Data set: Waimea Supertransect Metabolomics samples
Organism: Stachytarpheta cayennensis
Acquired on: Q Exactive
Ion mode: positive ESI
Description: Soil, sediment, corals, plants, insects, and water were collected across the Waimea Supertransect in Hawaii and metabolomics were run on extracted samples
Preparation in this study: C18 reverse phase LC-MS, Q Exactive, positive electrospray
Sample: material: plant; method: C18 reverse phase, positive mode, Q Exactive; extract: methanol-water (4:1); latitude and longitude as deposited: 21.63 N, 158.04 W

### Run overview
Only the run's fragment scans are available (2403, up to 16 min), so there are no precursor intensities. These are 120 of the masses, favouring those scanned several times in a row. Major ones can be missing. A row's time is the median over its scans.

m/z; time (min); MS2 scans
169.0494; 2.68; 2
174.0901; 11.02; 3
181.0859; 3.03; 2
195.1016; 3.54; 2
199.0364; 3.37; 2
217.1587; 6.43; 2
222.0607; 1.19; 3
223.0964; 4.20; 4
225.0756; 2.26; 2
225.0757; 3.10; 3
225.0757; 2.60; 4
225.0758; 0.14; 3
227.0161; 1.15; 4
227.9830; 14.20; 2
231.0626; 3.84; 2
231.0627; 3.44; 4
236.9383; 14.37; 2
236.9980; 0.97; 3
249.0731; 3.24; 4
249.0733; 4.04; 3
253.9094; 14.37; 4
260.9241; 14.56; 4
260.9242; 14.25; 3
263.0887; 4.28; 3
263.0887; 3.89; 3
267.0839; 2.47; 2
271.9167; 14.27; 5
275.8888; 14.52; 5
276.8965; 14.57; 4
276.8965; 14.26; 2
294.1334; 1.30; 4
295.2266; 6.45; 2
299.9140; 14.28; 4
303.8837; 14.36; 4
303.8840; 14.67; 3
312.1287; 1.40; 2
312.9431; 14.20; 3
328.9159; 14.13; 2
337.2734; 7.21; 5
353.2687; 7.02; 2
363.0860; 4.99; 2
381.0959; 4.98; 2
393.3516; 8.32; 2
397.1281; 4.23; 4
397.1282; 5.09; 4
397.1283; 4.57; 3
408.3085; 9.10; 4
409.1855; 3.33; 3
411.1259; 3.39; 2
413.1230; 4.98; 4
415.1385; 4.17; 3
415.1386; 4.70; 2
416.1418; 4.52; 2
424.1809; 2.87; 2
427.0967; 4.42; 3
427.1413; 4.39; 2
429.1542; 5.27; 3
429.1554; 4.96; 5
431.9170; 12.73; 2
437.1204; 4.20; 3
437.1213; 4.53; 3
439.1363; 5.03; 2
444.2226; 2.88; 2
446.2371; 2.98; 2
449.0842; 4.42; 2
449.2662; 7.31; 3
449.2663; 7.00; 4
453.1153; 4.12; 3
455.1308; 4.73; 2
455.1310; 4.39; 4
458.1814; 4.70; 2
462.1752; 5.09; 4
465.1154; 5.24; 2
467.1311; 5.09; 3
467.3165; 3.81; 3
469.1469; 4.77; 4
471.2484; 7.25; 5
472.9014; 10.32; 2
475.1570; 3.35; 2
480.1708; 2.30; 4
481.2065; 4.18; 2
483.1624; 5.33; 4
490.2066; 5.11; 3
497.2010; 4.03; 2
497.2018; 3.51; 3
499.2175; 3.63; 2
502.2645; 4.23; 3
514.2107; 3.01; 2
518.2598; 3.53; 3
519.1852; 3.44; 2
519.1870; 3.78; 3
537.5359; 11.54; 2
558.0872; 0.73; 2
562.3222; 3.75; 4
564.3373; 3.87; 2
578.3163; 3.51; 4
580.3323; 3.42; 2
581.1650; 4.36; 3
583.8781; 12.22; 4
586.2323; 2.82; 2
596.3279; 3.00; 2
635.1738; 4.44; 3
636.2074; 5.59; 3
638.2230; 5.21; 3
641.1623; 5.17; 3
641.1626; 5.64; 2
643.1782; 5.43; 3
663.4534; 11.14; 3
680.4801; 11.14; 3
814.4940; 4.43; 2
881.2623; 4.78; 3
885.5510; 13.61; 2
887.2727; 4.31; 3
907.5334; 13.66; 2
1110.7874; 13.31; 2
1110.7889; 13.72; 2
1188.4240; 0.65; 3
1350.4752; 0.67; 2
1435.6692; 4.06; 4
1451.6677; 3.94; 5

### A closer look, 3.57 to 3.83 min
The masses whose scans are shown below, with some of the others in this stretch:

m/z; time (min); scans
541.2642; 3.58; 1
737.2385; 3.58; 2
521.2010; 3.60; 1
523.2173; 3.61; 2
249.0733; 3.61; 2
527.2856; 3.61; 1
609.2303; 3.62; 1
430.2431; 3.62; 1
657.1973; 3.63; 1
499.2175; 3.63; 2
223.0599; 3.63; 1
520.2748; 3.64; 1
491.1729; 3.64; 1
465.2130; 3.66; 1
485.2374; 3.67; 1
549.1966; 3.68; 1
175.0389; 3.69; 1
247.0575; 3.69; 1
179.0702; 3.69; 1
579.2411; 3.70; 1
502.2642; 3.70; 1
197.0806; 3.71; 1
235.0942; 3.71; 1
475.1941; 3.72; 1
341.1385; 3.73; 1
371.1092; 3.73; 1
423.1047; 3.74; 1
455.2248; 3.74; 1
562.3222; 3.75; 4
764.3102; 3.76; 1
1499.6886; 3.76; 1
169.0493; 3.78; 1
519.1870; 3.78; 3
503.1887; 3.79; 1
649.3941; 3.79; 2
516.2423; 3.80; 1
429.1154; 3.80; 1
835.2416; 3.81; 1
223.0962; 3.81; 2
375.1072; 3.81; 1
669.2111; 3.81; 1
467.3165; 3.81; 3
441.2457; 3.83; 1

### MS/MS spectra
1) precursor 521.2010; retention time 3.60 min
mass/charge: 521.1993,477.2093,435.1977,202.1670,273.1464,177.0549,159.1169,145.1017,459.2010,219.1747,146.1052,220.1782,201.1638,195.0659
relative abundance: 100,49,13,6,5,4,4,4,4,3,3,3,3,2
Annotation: Best ion formula, uncertain: C24H34NaO11+. This scan alone may not settle the call. Estimated probability 0.82.
Fragment ions:
- 521.1993: precursor
- 477.2093: C23H34NaO9+
- 459.2010: C23H32NaO8+
- 273.1464: C15H22NaO3+
- 219.1747: C15H23O+
- 201.1638: C15H21+
- 195.0659: C10H11O4+
- 177.0549: C10H9O3+
- 159.1169: C12H15+
- 145.1017: C11H13+

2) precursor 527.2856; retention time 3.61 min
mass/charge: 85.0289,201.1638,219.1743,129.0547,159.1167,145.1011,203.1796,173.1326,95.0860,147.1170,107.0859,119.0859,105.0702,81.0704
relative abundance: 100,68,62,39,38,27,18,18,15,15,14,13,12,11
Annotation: Best ion formula, uncertain: C27H43O10+. This ion alone may not settle the call. Estimated probability 0.59.
Fragment ions:
- 219.1743: C15H23O+
- 203.1796: C15H23+
- 201.1638: C15H21+
- 173.1326: C13H17+
- 159.1167: C12H15+
- 147.1170: C11H15+
- 145.1011: C11H13+
- 129.0547: C6H9O3+
- 119.0859: C9H11+
- 107.0859: C8H11+
- 105.0702: C8H9+
- 95.0860: C7H11+
- 85.0289: C4H5O2+
- 81.0704: C6H9+

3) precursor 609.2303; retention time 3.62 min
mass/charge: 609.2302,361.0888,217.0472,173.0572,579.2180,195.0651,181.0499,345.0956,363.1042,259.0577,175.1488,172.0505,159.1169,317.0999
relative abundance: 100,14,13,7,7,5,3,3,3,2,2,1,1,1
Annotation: C31H38NaO11+; most likely C31H38O11 as [M+Na]+. No structure assigned. Estimated probability 0.93.
Fragment ions:
- 609.2302: precursor
- 345.0956: C16H18NaO7+
- 317.0999: C15H18NaO6+
- 259.0577: C12H12NaO5+
- 217.0472: C10H10NaO4+
- 195.0651: C10H11O4+
- 181.0499: C9H9O4+
- 175.1488: C13H19+
- 173.0572: C9H10NaO2+
- 172.0505: C9H9NaO2+•
- 159.1169: C12H15+

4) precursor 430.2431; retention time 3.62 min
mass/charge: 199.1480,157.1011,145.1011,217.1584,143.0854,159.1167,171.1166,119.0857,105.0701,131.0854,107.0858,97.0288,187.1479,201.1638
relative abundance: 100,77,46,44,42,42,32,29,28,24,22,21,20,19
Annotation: C21H36NO8+; most likely C21H32O8 as [M+NH4]+. No structure assigned. Estimated probability 0.99. Likely class: Prenol lipids.
Fragment ions:
- 217.1584: C15H21O+
- 201.1638: C15H21+
- 199.1480: C15H19+
- 187.1479: C14H19+
- 171.1166: C13H15+
- 159.1167: C12H15+
- 157.1011: C12H13+
- 145.1011: C11H13+
- 143.0854: C11H11+
- 131.0854: C10H11+
- 119.0857: C9H11+
- 107.0858: C8H11+
- 105.0701: C8H9+
- 97.0288: C5H5O2+

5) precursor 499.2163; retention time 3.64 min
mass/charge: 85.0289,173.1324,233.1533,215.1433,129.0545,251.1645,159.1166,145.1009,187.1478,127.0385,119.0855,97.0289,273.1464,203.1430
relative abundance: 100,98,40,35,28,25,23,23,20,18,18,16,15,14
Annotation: C24H35O11+; most likely C24H34O11 as [M+H]+. No structure assigned. Estimated probability 0.91.
Fragment ions:
- 251.1645: C15H23O3+
- 233.1533: C15H21O2+
- 215.1433: C15H19O+
- 203.1430: C14H19O+
- 187.1478: C14H19+
- 173.1324: C13H17+
- 159.1166: C12H15+
- 145.1009: C11H13+
- 129.0545: C6H9O3+
- 127.0385: C6H7O3+
- 119.0855: C9H11+
- 97.0289: C5H5O2+
- 85.0289: C4H5O2+

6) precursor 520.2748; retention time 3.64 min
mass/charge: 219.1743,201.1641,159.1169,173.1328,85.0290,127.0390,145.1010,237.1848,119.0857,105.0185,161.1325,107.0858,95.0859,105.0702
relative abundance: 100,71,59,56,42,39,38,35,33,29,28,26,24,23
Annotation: C24H42NO11+; most likely C24H38O11 as [M+NH4]+. No structure assigned. Estimated probability 0.98.
Fragment ions:
- 237.1848: C15H25O2+
- 219.1743: C15H23O+
- 201.1641: C15H21+
- 173.1328: C13H17+
- 161.1325: C12H17+
- 159.1169: C12H15+
- 145.1010: C11H13+
- 127.0390: C6H7O3+
- 119.0857: C9H11+
- 107.0858: C8H11+
- 105.0702: C8H9+
- 105.0185: C3H5O4+
- 95.0859: C7H11+
- 85.0290: C4H5O2+

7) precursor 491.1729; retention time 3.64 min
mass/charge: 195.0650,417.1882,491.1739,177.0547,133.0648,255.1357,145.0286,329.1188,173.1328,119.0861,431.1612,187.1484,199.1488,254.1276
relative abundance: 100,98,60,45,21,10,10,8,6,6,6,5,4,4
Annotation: By mass alone: 173.1328 C13H17+, 119.0861 C9H11+. Formula: undetermined. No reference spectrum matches.

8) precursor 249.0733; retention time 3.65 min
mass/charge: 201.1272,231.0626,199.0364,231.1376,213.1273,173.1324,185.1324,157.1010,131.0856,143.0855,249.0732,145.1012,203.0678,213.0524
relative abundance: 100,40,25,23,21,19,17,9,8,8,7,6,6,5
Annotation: Best ion formula, uncertain: C11H14NaO5+. This scan alone may not settle the call. Some main peaks are unassigned, so the spectrum may be mixed.

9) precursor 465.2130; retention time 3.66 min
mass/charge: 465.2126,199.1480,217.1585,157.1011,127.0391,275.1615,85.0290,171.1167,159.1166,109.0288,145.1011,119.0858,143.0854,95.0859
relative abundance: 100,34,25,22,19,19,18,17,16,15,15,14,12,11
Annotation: Formula candidates: C25H29N4O5+, score 0.52; C24H33O9+, score 0.18. The first would be C25H28N4O5 as [M+H]+. If C25H29N4O5+: assigned product ions: 217.1585 C15H21O+, 199.1480 C15H19+, 171.1167 C13H15+, 159.1166 C12H15+, 157.1011 C12H13+, 145.1011 C11H13+, 143.0854 C11H11+, 127.0391 C6H7O3+, 119.0858 C9H11+, 109.0288 C6H5O2+, 95.0859 C7H11+, 85.0290 C4H5O2+. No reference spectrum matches.

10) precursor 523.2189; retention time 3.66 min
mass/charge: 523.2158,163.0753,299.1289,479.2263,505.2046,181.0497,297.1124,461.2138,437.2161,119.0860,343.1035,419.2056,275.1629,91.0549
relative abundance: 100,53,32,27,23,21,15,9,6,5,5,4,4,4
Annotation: By mass alone: 119.0860 C9H11+, 91.0549 C7H7+. Formula: undetermined. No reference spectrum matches.

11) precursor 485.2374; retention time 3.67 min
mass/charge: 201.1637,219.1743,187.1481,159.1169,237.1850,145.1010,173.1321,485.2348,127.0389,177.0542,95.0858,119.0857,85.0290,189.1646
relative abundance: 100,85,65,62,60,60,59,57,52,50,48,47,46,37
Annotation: Elutes with scan 6, and the two masses fit one molecule, C24H38O11, as [M+NH4]+ there and [M+H-H2O]+ here. Without that clue: Formula candidates: C24H37O10+, score 0.77. The first would be C24H36O10 as [M+H]+. If C24H37O10+: assigned product ions: 237.1850 C15H25O2+, 219.1743 C15H23O+, 201.1637 C15H21+, 189.1646 C14H21+, 187.1481 C14H19+, 177.0542 C10H9O3+, 173.1321 C13H17+, 159.1169 C12H15+, 145.1010 C11H13+, 127.0389 C6H7O3+, 119.0857 C9H11+, 95.0858 C7H11+, 85.0290 C4H5O2+. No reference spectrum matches. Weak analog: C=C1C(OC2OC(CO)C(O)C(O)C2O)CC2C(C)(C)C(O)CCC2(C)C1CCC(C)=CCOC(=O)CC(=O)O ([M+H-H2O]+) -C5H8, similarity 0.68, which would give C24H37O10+.

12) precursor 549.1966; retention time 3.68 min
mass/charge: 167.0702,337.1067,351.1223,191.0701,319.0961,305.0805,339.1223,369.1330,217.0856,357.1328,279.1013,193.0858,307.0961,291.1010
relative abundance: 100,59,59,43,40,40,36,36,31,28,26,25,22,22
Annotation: Tentatively COc1cc(C2Oc3c(OC)cc(C=CC=O)cc3C2COC2OC(CO)C(O)C(O)C2O)cc(OC)c1O or a related isomer (C27H32O12, [M+H]+). Estimated probability 0.51. Likely class: 2-arylbenzofuran flavonoids.
Ranked candidates for C27H32O12 [M+H]+:
- COc1cc(C2Oc3c(OC)cc(C=CC=O)cc3C2COC2OC(CO)C(O)C(O)C2O)cc(OC)c1O, p=0.29
- none of these, p=0.71
Fragment ions:
- 369.1330: C21H21O6+
- 357.1328: C20H21O6+
- 351.1223: C21H19O5+
- 339.1223: C20H19O5+
- 337.1067: C20H17O5+
- 307.0961: C19H15O4+
- 279.1013: C18H15O3+
- 217.0856: C13H13O3+
- 193.0858: C11H13O3+
- 191.0701: C11H11O3+
- 167.0702: C9H11O3+

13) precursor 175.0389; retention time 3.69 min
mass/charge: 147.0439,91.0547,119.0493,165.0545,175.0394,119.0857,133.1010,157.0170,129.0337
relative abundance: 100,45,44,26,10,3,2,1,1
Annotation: Composition C10H7O3+; not identified further. Estimated probability 1.00.
Fragment ions:
- 175.0394: precursor
- 147.0439: C9H7O2+
- 119.0493: C8H7O+
- 91.0547: C7H7+

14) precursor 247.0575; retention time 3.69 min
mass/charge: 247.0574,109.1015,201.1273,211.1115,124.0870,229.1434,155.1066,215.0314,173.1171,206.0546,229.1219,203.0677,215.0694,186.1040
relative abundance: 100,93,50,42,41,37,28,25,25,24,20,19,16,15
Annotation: Best ion formula, uncertain: C11H12NaO5+. This scan alone may not settle the call. Some main peaks are unassigned, so the spectrum may be mixed.

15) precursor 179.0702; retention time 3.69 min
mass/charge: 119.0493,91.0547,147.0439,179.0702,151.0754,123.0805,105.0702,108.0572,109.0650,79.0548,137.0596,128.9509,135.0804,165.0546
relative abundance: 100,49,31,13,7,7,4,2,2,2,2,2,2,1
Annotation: Composition C10H11O3+; not identified further. Estimated probability 1.00.
Fragment ions:
- 179.0702: precursor
- 151.0754: C9H11O2+
- 147.0439: C9H7O2+
- 123.0805: C8H11O+
- 119.0493: C8H7O+
- 91.0547: C7H7+

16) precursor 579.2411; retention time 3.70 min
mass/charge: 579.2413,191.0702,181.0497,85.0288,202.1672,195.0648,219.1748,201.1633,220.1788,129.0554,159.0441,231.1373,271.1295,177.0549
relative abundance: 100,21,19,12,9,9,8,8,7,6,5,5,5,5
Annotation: Best ion formula, uncertain: C27H40NaO12+. Estimated probability 0.55.
Fragment ions:
- 579.2413: precursor
- 219.1748: C15H23O+
- 201.1633: C15H21+
- 195.0648: C10H11O4+
- 191.0702: C11H11O3+
- 181.0497: C9H9O4+
- 177.0549: C10H9O3+
- 159.0441: C10H7O2+
- 129.0554: C6H9O3+
- 85.0288: C4H5O2+

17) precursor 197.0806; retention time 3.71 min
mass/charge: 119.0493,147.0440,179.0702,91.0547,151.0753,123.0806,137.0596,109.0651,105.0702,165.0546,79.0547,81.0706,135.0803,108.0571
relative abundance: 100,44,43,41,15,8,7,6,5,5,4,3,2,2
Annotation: C10H13O4+; most likely C10H12O4 as [M+H]+. No structure assigned. Estimated probability 0.79.
Fragment ions:
- 179.0702: C10H11O3+
- 165.0546: C9H9O3+
- 151.0753: C9H11O2+
- 147.0440: C9H7O2+
- 137.0596: C8H9O2+
- 123.0806: C8H11O+
- 119.0493: C8H7O+
- 109.0651: C7H9O+
- 105.0702: C8H9+
- 91.0547: C7H7+

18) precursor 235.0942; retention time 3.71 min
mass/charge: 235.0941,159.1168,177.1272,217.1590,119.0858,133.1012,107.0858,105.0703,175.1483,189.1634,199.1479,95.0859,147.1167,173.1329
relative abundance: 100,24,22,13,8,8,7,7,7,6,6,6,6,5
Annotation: C11H16NaO4+; most likely C11H16O4 as [M+Na]+. No structure assigned.

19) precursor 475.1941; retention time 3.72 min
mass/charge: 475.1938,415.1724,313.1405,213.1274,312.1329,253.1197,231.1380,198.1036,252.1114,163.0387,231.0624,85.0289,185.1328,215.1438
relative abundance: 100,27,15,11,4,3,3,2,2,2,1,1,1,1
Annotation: C23H32NaO9+; most likely C23H32O9 as [M+Na]+. No structure assigned. Estimated probability 0.83.
Fragment ions:
- 475.1938: precursor
- 415.1724: C21H28NaO7+
- 312.1329: C17H21NaO4+•
- 253.1197: C15H18NaO2+
- 231.1380: C15H19O2+
- 231.0624: C11H12NaO4+
- 215.1438: C15H19O+
- 213.1274: C15H17O+
- 185.1328: C14H17+
- 163.0387: C9H7O3+
- 85.0289: C4H5O2+

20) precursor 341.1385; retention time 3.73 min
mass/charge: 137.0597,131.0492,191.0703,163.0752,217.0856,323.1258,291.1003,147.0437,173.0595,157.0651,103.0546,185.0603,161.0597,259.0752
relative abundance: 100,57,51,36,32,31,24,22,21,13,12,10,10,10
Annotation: Composition C20H21O5+; not identified further. Estimated probability 1.00.
Fragment ions:
- 259.0752: C18H11O2+
- 217.0856: C13H13O3+
- 191.0703: C11H11O3+
- 185.0603: C12H9O2+
- 173.0595: C11H9O2+
- 163.0752: C10H11O2+
- 161.0597: C10H9O2+
- 157.0651: C11H9O+
- 147.0437: C9H7O2+
- 137.0597: C8H9O2+
- 131.0492: C9H7O+
- 103.0546: C8H7+

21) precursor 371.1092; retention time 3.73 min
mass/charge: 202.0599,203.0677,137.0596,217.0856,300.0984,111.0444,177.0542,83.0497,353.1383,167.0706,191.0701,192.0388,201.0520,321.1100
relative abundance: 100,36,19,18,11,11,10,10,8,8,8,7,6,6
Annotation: Best ion formula, uncertain: C18H20NaO7+. Estimated probability 0.72.
Fragment ions:
- 217.0856: C13H13O3+
- 203.0677: C10H12NaO3+
- 202.0599: C10H11NaO3+•
- 201.0520: C10H10NaO3+
- 191.0701: C11H11O3+
- 177.0542: C10H9O3+
- 167.0706: C9H11O3+
- 137.0596: C8H9O2+
- 111.0444: C6H7O2+
- 83.0497: C5H7O+

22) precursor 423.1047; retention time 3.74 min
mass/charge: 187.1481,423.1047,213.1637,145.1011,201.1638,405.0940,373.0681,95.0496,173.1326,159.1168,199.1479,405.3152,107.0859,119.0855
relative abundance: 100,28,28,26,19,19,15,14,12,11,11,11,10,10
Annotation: Composition C21H20NaO8+; not identified further. This scan alone may not settle the call.

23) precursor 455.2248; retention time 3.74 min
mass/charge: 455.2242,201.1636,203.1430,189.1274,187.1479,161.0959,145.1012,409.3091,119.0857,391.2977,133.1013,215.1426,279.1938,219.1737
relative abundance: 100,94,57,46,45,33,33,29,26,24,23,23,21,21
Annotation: C21H36NaO9+; most likely C21H36O9 as [M+Na]+. No structure assigned. This scan alone may not settle the call. Estimated probability 0.92.
Fragment ions:
- 455.2242: precursor
- 279.1938: C15H28NaO3+
- 219.1737: C15H23O+
- 215.1426: C15H19O+
- 203.1430: C14H19O+
- 201.1636: C15H21+
- 189.1274: C13H17O+
- 187.1479: C14H19+
- 161.0959: C11H13O+
- 145.1012: C11H13+
- 133.1013: C10H13+
- 119.0857: C9H11+

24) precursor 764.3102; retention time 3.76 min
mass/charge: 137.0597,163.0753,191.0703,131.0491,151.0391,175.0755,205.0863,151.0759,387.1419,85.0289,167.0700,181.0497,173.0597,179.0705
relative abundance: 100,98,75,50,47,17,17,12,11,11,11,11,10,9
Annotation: C37H50NO16+; most likely C37H46O16 as [M+NH4]+. No structure assigned. Estimated probability 0.98. Likely class: Lignan glycosides.
Fragment ions:
- 205.0863: C12H13O3+
- 191.0703: C11H11O3+
- 181.0497: C9H9O4+
- 179.0705: C10H11O3+
- 175.0755: C11H11O2+
- 173.0597: C11H9O2+
- 167.0700: C9H11O3+
- 163.0753: C10H11O2+
- 151.0759: C9H11O2+
- 151.0391: C8H7O3+
- 137.0597: C8H9O2+
- 131.0491: C9H7O+
- 85.0289: C4H5O2+

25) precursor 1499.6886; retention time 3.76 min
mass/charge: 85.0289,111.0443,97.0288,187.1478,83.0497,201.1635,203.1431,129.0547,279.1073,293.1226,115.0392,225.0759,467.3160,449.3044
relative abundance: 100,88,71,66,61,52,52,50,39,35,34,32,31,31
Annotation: By mass alone: 129.0547 C6H9O3+, 115.0392 C5H7O3+, 111.0443 C6H7O2+, 97.0288 C5H5O2+, 85.0289 C4H5O2+, 83.0497 C5H7O+. Formula: undetermined. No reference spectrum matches.

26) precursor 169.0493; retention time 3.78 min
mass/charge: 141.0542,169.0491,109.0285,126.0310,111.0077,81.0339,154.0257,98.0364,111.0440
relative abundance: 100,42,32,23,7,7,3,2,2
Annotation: C8H9O4+; most likely C8H8O4 as [M+H]+. No structure assigned. Estimated probability 0.84.
Fragment ions:
- 169.0491: precursor
- 141.0542: C7H9O3+
- 126.0310: C6H6O3+•
- 111.0077: C5H3O3+
- 109.0285: C6H5O2+
- 81.0339: C5H5O+

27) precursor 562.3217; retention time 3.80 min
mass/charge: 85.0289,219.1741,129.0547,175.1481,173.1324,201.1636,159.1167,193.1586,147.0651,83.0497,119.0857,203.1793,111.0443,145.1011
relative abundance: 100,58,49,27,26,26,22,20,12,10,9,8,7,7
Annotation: C27H48NO11+; most likely C27H44O11 as [M+NH4]+. No structure assigned. Estimated probability 0.99.
Fragment ions:
- 219.1741: C15H23O+
- 203.1793: C15H23+
- 201.1636: C15H21+
- 193.1586: C13H21O+
- 175.1481: C13H19+
- 173.1324: C13H17+
- 159.1167: C12H15+
- 147.0651: C6H11O4+
- 145.1011: C11H13+
- 129.0547: C6H9O3+
- 119.0857: C9H11+
- 111.0443: C6H7O2+
- 85.0289: C4H5O2+
- 83.0497: C5H7O+

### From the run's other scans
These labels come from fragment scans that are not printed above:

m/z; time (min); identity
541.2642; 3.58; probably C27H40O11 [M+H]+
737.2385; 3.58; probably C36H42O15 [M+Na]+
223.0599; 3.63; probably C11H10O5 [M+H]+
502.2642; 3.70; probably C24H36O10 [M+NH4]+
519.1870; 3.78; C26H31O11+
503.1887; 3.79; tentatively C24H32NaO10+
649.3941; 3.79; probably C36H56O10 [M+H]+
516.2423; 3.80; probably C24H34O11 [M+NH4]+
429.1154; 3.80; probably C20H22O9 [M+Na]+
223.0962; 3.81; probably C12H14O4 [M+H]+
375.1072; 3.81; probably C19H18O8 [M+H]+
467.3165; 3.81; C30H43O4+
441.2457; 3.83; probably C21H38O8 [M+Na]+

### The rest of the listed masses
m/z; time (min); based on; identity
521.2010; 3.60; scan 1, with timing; probably [M+Na]+ of the molecule that gives 499.2175 (C24H34O11)
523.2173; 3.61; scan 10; unassigned
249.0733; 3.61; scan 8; tentatively C11H14NaO5+ (the spectrum may be mixed)
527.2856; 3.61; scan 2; tentatively C27H43O10+
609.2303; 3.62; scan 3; probably C31H38O11 [M+Na]+
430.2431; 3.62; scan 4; probably C21H32O8 [M+NH4]+
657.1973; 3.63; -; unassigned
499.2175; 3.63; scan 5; probably C24H34O11 [M+H]+
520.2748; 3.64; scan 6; probably C24H38O11 [M+NH4]+
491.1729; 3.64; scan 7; unassigned
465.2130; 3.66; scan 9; unassigned
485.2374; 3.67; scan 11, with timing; probably [M+H-H2O]+ of the molecule that gives 520.2748 (C24H38O11)
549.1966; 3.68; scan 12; tentatively COc1cc(C2Oc3c(OC)cc(C=CC=O)cc3C2COC2OC(CO)C(O)C(O)C2O)cc(OC)c1O or an isomer, C27H32O12 [M+H]+
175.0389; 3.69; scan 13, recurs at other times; C10H7O3+ (perhaps background, or a peak's tail)
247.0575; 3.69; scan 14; tentatively C11H12NaO5+ (the spectrum may be mixed)
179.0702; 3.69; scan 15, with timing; probably [M+H-H2O]+ of the molecule that gives 197.0806 (C10H12O4)
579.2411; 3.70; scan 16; tentatively C27H40NaO12+
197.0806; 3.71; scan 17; probably C10H12O4 [M+H]+
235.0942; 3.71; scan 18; probably C11H16O4 [M+Na]+
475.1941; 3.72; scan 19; probably C23H32O9 [M+Na]+
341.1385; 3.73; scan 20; C20H21O5+
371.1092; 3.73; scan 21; tentatively C18H20NaO7+
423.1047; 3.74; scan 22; probably C21H20NaO8+
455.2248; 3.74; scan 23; probably C21H36O9 [M+Na]+
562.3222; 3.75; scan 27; probably C27H44O11 [M+NH4]+
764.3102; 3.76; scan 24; probably C37H46O16 [M+NH4]+
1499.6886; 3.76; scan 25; unassigned
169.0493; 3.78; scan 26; probably C8H8O4 [M+H]+
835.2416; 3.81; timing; probably [2M+Na]+ of the molecule that gives 429.1154 (C20H22O9)
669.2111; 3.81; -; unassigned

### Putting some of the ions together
- At 3.63 min, 2 masses probably come from one molecule, C24H34O11: 499.2175 [M+H]+ and 521.2010 [M+Na]+.
- At 3.64 min, 2 masses probably come from one molecule, C24H38O11: 520.2748 [M+NH4]+ and 485.2374 [M+H-H2O]+.
- At 3.71 min, 2 masses probably come from one molecule, C10H12O4: 197.0806 [M+H]+ and 179.0702 [M+H-H2O]+.
- At 3.80 min, 2 masses probably come from one molecule, C20H22O9: 429.1154 [M+Na]+ and 835.2416 [2M+Na]+.